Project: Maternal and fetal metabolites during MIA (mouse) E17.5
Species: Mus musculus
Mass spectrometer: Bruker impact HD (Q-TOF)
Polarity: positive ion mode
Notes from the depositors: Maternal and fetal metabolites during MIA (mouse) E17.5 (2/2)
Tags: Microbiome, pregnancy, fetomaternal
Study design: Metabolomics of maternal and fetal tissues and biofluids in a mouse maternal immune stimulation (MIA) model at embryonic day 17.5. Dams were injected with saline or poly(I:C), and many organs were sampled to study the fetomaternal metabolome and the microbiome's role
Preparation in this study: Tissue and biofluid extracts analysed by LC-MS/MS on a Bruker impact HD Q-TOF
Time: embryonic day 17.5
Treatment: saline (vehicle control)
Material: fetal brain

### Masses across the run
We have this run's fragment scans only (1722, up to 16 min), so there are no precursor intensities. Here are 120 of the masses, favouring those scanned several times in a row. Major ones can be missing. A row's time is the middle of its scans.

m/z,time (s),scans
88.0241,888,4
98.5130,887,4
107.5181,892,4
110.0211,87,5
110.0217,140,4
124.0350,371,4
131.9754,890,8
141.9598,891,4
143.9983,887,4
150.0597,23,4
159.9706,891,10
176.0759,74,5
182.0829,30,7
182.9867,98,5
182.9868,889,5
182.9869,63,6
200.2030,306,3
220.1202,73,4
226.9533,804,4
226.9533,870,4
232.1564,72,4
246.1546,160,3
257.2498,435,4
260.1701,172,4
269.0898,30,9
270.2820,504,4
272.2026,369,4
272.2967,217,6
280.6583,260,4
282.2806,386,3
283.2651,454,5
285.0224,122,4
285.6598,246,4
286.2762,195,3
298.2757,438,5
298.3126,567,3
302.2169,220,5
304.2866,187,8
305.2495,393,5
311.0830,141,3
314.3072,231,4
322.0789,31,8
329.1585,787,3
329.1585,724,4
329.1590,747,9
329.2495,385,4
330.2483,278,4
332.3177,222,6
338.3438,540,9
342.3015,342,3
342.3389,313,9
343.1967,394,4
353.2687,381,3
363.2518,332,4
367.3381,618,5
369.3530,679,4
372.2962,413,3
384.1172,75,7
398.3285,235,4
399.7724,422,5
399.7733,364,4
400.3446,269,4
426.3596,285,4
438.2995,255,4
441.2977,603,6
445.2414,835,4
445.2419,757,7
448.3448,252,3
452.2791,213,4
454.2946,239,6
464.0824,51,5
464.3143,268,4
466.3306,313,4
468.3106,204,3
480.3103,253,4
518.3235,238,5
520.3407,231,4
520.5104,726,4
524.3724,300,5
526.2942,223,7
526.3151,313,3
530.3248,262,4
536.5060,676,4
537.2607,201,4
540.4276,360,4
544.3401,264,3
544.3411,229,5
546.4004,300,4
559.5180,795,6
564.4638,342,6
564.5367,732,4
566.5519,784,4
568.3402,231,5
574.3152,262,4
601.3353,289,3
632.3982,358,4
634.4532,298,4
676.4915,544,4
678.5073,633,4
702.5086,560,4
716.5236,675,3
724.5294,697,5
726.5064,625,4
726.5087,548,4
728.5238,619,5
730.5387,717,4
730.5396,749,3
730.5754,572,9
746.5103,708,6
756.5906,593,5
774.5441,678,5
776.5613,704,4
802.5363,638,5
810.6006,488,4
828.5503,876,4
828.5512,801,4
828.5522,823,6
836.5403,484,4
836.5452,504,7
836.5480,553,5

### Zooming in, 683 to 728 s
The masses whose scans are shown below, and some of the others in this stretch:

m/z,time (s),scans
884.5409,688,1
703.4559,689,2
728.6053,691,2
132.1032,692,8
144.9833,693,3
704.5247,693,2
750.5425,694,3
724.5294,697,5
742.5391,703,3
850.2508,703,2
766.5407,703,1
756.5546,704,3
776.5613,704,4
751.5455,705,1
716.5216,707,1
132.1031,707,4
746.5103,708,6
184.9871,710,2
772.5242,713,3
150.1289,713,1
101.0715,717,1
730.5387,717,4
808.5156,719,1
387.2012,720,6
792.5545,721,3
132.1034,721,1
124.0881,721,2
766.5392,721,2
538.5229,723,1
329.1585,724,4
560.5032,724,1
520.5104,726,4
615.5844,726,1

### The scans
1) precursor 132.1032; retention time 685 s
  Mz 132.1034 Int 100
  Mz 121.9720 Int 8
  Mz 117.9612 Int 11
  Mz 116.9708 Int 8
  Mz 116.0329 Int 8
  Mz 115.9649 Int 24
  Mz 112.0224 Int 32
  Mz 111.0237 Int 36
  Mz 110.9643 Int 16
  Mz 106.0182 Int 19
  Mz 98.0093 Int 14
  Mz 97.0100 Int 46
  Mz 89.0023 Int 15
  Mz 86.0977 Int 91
Ion C6H14NO2+, likely [M+H]+ of C6H13NO2; structure open. Some main peaks are unassigned, so the spectrum may be mixed.

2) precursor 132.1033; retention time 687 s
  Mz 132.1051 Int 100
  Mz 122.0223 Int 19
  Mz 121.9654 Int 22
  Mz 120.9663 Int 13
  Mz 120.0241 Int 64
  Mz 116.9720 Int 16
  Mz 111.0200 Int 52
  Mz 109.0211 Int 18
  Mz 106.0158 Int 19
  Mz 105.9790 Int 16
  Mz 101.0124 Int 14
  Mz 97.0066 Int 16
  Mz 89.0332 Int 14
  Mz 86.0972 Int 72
Mass differences fit CH2O2 to 86.0972. Low-mass fragments fit 86.0972 C5H12N+. No confident formula. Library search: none.

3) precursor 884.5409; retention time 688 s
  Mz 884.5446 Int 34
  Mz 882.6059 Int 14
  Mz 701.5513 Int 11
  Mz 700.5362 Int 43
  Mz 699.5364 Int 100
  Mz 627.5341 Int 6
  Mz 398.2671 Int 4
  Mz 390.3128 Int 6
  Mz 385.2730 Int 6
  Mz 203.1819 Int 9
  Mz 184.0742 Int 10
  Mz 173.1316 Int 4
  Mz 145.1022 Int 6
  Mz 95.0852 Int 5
Ion formula probably C48H80NNaO10P+.

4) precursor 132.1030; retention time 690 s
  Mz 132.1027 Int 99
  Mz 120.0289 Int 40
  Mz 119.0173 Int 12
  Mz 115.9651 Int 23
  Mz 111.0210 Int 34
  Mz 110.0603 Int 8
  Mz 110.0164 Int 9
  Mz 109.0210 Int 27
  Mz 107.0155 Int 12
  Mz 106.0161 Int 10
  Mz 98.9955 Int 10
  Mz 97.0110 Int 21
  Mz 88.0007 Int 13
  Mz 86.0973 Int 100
Ion formula probably C6H14NO2+.

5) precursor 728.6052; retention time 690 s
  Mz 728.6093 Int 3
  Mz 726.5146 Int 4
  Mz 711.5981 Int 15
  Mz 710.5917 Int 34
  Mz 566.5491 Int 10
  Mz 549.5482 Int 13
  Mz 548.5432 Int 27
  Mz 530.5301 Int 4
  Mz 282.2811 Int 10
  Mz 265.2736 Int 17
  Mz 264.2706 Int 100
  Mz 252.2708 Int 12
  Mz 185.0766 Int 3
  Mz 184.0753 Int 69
The fragments point to hexosylceramide: HexCer 18:1;O2/18:0, C42H81NO8, [M+H]+.
Assigned peaks: m/z 728.6093 C42H82NO8+ precursor; m/z 548.5432 C36H70NO2+ loss of C6H12O6; m/z 530.5301 C36H68NO+ loss of C6H14O7; m/z 282.2811 C18H36NO+; m/z 264.2706 C18H34N+; m/z 252.2708 C17H34N+

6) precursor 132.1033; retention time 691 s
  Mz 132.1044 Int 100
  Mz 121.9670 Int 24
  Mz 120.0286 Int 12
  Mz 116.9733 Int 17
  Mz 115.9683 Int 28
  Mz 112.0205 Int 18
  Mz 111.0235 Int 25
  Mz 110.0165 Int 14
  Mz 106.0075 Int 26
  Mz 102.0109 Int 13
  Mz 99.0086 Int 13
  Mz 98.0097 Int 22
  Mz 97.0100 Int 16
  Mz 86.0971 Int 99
Composition C6H14NO2+; not identified further. A better scan would help confirm this. Some main peaks are unassigned, so the spectrum may be mixed.

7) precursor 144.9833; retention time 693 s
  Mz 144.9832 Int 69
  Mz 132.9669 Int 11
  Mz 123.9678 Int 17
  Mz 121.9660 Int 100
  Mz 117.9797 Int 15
Reads as inorganic or metal-containing ion. A better scan would help confirm this.

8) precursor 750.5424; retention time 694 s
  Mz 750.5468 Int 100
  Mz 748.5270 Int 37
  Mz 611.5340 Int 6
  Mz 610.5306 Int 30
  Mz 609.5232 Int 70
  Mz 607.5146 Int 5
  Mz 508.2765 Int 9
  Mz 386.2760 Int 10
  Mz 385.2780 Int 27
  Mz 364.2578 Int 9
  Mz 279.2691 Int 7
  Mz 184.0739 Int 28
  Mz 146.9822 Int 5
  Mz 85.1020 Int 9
Composition C43H77NO7P+; not identified further. Likely class: Glycerophospholipids.
Assigned peaks: m/z 750.5468 C43H77NO7P+ precursor; m/z 279.2691 C19H35O+; m/z 184.0739 C5H15NO4P+; m/z 85.1020 C6H13+

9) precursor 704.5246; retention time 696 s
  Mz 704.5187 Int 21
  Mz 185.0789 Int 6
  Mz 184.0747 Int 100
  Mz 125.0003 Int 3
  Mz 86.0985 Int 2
Lipid: PC 30:1 (C38H74NO8P, [M+H]+).
Assigned peaks: m/z 184.0747 C5H15NO4P+

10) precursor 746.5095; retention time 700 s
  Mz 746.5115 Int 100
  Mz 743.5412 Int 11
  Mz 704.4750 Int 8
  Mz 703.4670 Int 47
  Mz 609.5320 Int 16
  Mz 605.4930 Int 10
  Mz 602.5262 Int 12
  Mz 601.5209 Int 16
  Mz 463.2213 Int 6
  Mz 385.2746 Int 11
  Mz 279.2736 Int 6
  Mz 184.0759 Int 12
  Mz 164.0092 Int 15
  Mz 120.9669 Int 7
Ion formula probably C41H74NNaO7P+. Likely class: Glycerophospholipids.
Assigned peaks: m/z 746.5115 C41H74NNaO7P+ precursor; m/z 704.4750 C38H68NNaO7P+ loss of C3H6; m/z 703.4670 C39H69NaO7P+ loss of C2H5N; m/z 609.5320 C39H70NaO3+ loss of C2H4NO4P; m/z 605.4930 C39H66NaO3+ loss of C2H8NO4P; m/z 164.0092 C2H8NNaO4P+

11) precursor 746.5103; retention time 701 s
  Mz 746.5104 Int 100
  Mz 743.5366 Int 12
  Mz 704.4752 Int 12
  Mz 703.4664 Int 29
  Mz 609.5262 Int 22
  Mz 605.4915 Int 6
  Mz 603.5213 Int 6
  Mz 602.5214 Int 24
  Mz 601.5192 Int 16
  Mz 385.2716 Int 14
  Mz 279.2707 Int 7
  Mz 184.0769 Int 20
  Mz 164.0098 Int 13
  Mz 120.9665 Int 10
Ion formula probably C41H74NNaO7P+. Likely class: Glycerophospholipids. A better scan would help confirm this.
Assigned peaks: m/z 746.5104 C41H74NNaO7P+ precursor; m/z 704.4752 C38H68NNaO7P+ loss of C3H6; m/z 703.4664 C39H69NaO7P+ loss of C2H5N; m/z 609.5262 C39H70NaO3+ loss of C2H4NO4P; m/z 184.0769 C12H10NO+; m/z 164.0098 C2H8NNaO4P+

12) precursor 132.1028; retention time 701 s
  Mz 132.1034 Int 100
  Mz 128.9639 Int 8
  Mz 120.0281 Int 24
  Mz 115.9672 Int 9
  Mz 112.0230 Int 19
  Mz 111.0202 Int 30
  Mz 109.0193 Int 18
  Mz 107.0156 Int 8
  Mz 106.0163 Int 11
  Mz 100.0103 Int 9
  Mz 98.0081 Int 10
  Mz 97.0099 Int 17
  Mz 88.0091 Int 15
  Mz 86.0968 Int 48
Tentatively Leucine, CC(C)CC(N)C(=O)O or a related isomer (C6H13NO2, [M+H]+).

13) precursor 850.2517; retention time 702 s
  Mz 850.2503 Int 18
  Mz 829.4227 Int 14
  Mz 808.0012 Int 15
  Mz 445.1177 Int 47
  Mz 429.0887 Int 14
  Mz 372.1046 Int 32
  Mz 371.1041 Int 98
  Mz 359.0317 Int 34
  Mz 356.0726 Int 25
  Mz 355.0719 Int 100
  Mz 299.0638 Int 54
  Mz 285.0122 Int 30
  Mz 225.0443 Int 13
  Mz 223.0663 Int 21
Reads as siloxane background ion.

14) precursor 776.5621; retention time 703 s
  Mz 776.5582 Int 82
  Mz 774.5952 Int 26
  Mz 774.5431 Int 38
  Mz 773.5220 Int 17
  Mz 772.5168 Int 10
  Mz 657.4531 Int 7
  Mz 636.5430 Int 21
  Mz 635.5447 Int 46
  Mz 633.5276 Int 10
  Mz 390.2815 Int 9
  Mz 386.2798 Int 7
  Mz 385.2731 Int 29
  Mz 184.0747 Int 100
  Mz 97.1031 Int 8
Ion formula probably C45H79NO7P+. Likely class: Glycerophospholipids.
Assigned peaks: m/z 776.5582 C45H79NO7P+ precursor; m/z 635.5447 C43H71O3+ loss of C2H8NO4P; m/z 385.2731 C18H42O6P+; m/z 184.0747 C5H15NO4P+; m/z 97.1031 C7H13+

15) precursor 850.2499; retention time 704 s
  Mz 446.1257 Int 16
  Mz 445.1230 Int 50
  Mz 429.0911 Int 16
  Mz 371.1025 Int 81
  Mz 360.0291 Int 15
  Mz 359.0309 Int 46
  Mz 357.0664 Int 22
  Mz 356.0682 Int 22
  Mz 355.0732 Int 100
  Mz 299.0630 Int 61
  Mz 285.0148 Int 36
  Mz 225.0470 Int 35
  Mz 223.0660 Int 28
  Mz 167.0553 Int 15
Reads as siloxane background ion.

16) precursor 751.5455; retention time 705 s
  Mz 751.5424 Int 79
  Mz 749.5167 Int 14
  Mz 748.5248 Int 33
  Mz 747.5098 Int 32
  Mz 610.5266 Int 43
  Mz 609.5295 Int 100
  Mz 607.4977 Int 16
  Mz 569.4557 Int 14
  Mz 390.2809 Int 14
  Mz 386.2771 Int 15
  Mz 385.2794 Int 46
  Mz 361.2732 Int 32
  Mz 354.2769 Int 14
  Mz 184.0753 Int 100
Mass differences fit C2H8NO4P to 610.5266. Formula candidates: C40H80O10P+ 0.11. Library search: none.

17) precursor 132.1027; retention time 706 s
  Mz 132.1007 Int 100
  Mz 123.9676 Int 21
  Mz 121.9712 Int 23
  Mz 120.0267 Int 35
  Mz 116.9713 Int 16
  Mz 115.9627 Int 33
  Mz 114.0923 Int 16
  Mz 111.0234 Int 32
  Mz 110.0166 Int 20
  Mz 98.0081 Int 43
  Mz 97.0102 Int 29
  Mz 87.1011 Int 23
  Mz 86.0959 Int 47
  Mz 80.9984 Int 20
Mass differences fit H2O to 114.0923. Low-mass fragments fit 86.0959 C5H12N+. No confident formula. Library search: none.

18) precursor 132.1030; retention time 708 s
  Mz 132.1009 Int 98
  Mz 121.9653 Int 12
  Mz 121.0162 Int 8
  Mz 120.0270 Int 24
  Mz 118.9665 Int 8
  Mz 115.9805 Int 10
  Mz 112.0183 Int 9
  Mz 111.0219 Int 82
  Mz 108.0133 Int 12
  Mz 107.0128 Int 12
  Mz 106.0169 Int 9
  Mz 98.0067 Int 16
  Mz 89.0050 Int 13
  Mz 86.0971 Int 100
Mass differences fit CH2O2 to 86.0971. Low-mass fragments fit 86.0971 C5H12N+. No confident formula. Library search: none.

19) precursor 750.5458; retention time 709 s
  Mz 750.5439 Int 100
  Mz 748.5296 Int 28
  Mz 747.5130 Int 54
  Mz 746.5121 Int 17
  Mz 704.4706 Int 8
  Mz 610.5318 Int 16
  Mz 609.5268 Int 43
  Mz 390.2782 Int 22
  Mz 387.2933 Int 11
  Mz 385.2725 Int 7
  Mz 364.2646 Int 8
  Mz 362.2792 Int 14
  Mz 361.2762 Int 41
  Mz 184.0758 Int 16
Composition C43H77NO7P+; not identified further.

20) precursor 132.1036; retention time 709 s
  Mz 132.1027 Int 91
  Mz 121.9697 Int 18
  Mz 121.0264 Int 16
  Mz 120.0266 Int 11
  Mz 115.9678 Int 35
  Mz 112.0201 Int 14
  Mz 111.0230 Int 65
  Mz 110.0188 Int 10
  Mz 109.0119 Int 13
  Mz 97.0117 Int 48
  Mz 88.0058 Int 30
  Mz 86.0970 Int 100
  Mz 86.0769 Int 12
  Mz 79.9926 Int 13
Tentatively Leucine, CC(C)CC(N)C(=O)O or a related isomer (C6H13NO2, [M+H]+). Some main peaks are unassigned, so the spectrum may be mixed.

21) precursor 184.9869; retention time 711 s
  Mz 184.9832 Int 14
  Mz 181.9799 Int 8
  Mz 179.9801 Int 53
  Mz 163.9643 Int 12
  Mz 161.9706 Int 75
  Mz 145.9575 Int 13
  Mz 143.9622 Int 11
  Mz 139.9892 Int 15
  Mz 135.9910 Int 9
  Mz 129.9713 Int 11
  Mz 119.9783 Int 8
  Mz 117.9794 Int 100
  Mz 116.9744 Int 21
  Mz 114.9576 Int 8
Reads as inorganic or metal-containing ion.

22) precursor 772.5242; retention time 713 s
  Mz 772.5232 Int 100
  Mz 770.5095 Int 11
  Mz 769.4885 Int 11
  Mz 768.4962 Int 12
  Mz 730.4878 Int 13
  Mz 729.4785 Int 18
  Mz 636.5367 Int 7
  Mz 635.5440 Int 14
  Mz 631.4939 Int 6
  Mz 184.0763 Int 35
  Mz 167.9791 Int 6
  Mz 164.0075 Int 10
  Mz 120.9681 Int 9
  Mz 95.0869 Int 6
Low-mass fragments fit 95.0869 C7H11+. No confident formula. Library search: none.

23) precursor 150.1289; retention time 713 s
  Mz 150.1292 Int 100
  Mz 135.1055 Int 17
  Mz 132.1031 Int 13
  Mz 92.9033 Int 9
Ion formula probably C10H16N+.

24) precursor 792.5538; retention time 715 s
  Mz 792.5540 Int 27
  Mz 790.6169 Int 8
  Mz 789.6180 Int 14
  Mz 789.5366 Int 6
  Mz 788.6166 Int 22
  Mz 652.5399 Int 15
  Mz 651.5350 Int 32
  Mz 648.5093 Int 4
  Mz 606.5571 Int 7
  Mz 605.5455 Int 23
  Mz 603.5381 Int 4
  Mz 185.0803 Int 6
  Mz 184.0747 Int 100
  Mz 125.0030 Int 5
Composition C45H79NO8P+; not identified further. Likely class: Glycerophospholipids.
Assigned peaks: m/z 792.5540 C45H79NO8P+ precursor; m/z 184.0747 C5H15NO4P+

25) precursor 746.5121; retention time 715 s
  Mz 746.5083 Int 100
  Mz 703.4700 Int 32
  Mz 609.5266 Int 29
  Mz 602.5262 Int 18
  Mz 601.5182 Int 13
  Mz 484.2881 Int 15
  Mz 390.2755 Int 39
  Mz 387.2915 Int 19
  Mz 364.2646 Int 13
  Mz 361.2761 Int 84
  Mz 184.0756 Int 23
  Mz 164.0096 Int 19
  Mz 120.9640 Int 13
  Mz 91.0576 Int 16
No confident formula. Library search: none.

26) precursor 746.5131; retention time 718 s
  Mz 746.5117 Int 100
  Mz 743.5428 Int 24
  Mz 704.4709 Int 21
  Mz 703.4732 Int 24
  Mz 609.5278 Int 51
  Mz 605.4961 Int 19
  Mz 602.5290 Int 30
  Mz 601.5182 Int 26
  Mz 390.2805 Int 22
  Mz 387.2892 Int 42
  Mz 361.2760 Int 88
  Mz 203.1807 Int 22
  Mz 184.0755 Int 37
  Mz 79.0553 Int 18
Ion formula probably C43H73NO7P+. Likely class: Glycerophospholipids.
Assigned peaks: m/z 746.5117 C43H73NO7P+ precursor; m/z 704.4709 C40H67NO7P+ loss of C3H6; m/z 703.4732 C41H68O7P+ loss of C2H5N; m/z 609.5278 C41H69O3+ loss of C2H4NO4P; m/z 602.5290 C42H68NO+ loss of CH5O6P; m/z 387.2892 C25H39O3+; m/z 361.2760 C23H37O3+; m/z 203.1807 C15H23+; m/z 79.0553 C6H7+

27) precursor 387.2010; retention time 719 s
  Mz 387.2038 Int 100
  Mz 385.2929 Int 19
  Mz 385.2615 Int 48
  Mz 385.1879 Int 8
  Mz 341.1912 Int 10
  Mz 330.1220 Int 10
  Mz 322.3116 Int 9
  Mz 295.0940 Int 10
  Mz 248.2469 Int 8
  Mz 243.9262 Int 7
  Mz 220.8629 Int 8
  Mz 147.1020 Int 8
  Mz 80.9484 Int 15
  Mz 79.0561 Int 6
Low-mass fragments fit 79.0561 C6H7+. No confident formula. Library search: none.

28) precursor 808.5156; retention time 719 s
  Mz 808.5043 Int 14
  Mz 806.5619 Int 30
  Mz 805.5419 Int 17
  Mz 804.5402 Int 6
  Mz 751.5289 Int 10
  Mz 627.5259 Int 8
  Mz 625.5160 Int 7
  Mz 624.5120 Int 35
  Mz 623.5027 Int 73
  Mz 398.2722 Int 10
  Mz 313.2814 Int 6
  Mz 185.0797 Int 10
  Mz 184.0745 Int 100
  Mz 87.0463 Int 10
[M+H]+ of PS 38:6, C44H74NO10P (rule-based lipid annotation).
Assigned peaks: m/z 87.0463 C4H7O2+

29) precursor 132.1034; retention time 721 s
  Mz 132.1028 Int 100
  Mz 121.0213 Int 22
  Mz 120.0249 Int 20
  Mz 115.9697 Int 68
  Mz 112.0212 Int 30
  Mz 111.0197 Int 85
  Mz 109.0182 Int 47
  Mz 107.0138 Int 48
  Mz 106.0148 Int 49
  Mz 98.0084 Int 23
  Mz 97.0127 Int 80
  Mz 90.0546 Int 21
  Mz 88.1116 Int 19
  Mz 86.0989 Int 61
Ion C6H14NO2+, likely [M+H]+ of C6H13NO2; structure open. Some main peaks are unassigned, so the spectrum may be mixed.

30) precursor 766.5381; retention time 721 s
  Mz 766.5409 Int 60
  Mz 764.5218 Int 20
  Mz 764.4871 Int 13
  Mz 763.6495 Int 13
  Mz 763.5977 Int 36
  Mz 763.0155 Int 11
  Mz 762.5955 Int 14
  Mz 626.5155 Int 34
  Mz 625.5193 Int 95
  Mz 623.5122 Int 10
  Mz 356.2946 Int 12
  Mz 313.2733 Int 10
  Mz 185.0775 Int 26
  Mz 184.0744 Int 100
Composition C43H77NO8P+; not identified further.

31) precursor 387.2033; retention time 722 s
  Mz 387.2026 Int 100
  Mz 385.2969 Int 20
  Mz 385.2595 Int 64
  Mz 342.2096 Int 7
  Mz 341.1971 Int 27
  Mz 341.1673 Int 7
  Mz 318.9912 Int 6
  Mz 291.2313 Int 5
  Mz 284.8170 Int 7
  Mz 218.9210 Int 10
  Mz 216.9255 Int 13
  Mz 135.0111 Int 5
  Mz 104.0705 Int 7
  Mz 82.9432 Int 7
Mass differences fit CH2O2 to 341.1971. Low-mass fragments fit 104.0705 C4H10NO2+. No confident formula. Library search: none.

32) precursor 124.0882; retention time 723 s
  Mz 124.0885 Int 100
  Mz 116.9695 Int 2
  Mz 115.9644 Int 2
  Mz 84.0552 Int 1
Ion formula probably C6H10N3+. A better scan would help confirm this.

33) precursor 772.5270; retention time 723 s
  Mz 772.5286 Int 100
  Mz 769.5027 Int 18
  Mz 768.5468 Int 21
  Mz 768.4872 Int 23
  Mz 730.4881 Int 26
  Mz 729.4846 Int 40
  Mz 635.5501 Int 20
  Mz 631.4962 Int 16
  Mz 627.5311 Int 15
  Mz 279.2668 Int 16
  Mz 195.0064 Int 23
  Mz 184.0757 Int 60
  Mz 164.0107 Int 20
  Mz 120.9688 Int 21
Ion formula probably C43H76NNaO7P+. This ion alone may not settle the call.
Assigned peaks: m/z 772.5286 C43H76NNaO7P+ precursor; m/z 730.4881 C40H70NNaO7P+ loss of C3H6; m/z 729.4846 C41H71NaO7P+ loss of C2H5N; m/z 279.2668 C17H36NaO+; m/z 120.9688 C2H2O4P+

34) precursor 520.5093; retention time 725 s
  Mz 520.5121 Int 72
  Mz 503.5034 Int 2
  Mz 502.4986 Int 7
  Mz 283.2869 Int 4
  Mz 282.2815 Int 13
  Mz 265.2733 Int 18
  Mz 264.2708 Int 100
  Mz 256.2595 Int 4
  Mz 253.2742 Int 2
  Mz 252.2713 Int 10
Composition C34H66NO2+; not identified further. Likely class: Sphingolipids.
Assigned peaks: m/z 520.5121 C34H66NO2+ precursor; m/z 502.4986 C34H64NO+ loss of H2O; m/z 282.2815 C18H36NO+; m/z 264.2708 C18H34N+; m/z 252.2713 C17H34N+

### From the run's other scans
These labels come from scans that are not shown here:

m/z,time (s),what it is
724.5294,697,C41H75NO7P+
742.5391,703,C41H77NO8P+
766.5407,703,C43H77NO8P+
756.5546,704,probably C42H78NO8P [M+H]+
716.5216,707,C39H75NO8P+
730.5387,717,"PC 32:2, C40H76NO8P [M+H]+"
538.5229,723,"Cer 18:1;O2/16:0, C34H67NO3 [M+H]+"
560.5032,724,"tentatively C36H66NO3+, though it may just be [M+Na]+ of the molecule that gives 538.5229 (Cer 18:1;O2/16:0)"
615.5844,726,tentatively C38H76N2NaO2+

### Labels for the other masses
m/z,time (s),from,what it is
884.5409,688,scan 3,tentatively C48H80NNaO10P+
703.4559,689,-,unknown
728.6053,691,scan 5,"HexCer 18:1;O2/18:0, C42H81NO8 [M+H]+"
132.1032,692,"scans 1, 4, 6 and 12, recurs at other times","tentatively Leucine or an isomer, C6H13NO2 [M+H]+ (perhaps background, or a peak's tail)"
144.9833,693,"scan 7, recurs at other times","probably an inorganic or metal-containing ion (perhaps background, or a peak's tail)"
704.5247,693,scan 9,"PC 30:1, C38H74NO8P [M+H]+"
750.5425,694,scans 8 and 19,C43H77NO7P+
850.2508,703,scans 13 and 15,probably a siloxane background ion
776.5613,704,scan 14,tentatively C45H79NO7P+
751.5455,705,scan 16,unknown
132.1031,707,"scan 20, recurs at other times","tentatively Leucine or an isomer, C6H13NO2 [M+H]+ (the spectrum may be mixed) (perhaps background, or a peak's tail)"
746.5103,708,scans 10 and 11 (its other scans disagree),tentatively C41H74NNaO7P+
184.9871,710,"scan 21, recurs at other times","probably an inorganic or metal-containing ion (perhaps background, or a peak's tail)"
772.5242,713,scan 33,tentatively C43H76NNaO7P+
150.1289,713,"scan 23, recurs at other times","tentatively C10H16N+ (perhaps background, or a peak's tail)"
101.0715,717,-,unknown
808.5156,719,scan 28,"PS 38:6, C44H74NO10P [M+H]+"
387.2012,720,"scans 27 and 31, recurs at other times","unknown (perhaps background, or a peak's tail)"
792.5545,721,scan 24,C45H79NO8P+
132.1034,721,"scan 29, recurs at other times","probably C6H13NO2 [M+H]+ (the spectrum may be mixed) (perhaps background, or a peak's tail)"
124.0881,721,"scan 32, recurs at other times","tentatively C6H10N3+ (perhaps background, or a peak's tail)"
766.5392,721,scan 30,probably C43H77NO8P+
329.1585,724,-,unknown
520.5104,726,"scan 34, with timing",probably [M+H-H2O]+ of the molecule that gives 538.5229 (Cer 18:1;O2/16:0)

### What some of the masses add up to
- At 723 s, 2 masses probably come from one molecule, Cer 18:1;O2/16:0 (C34H67NO3): 538.5229 [M+H]+ and 520.5104 [M+H-H2O]+.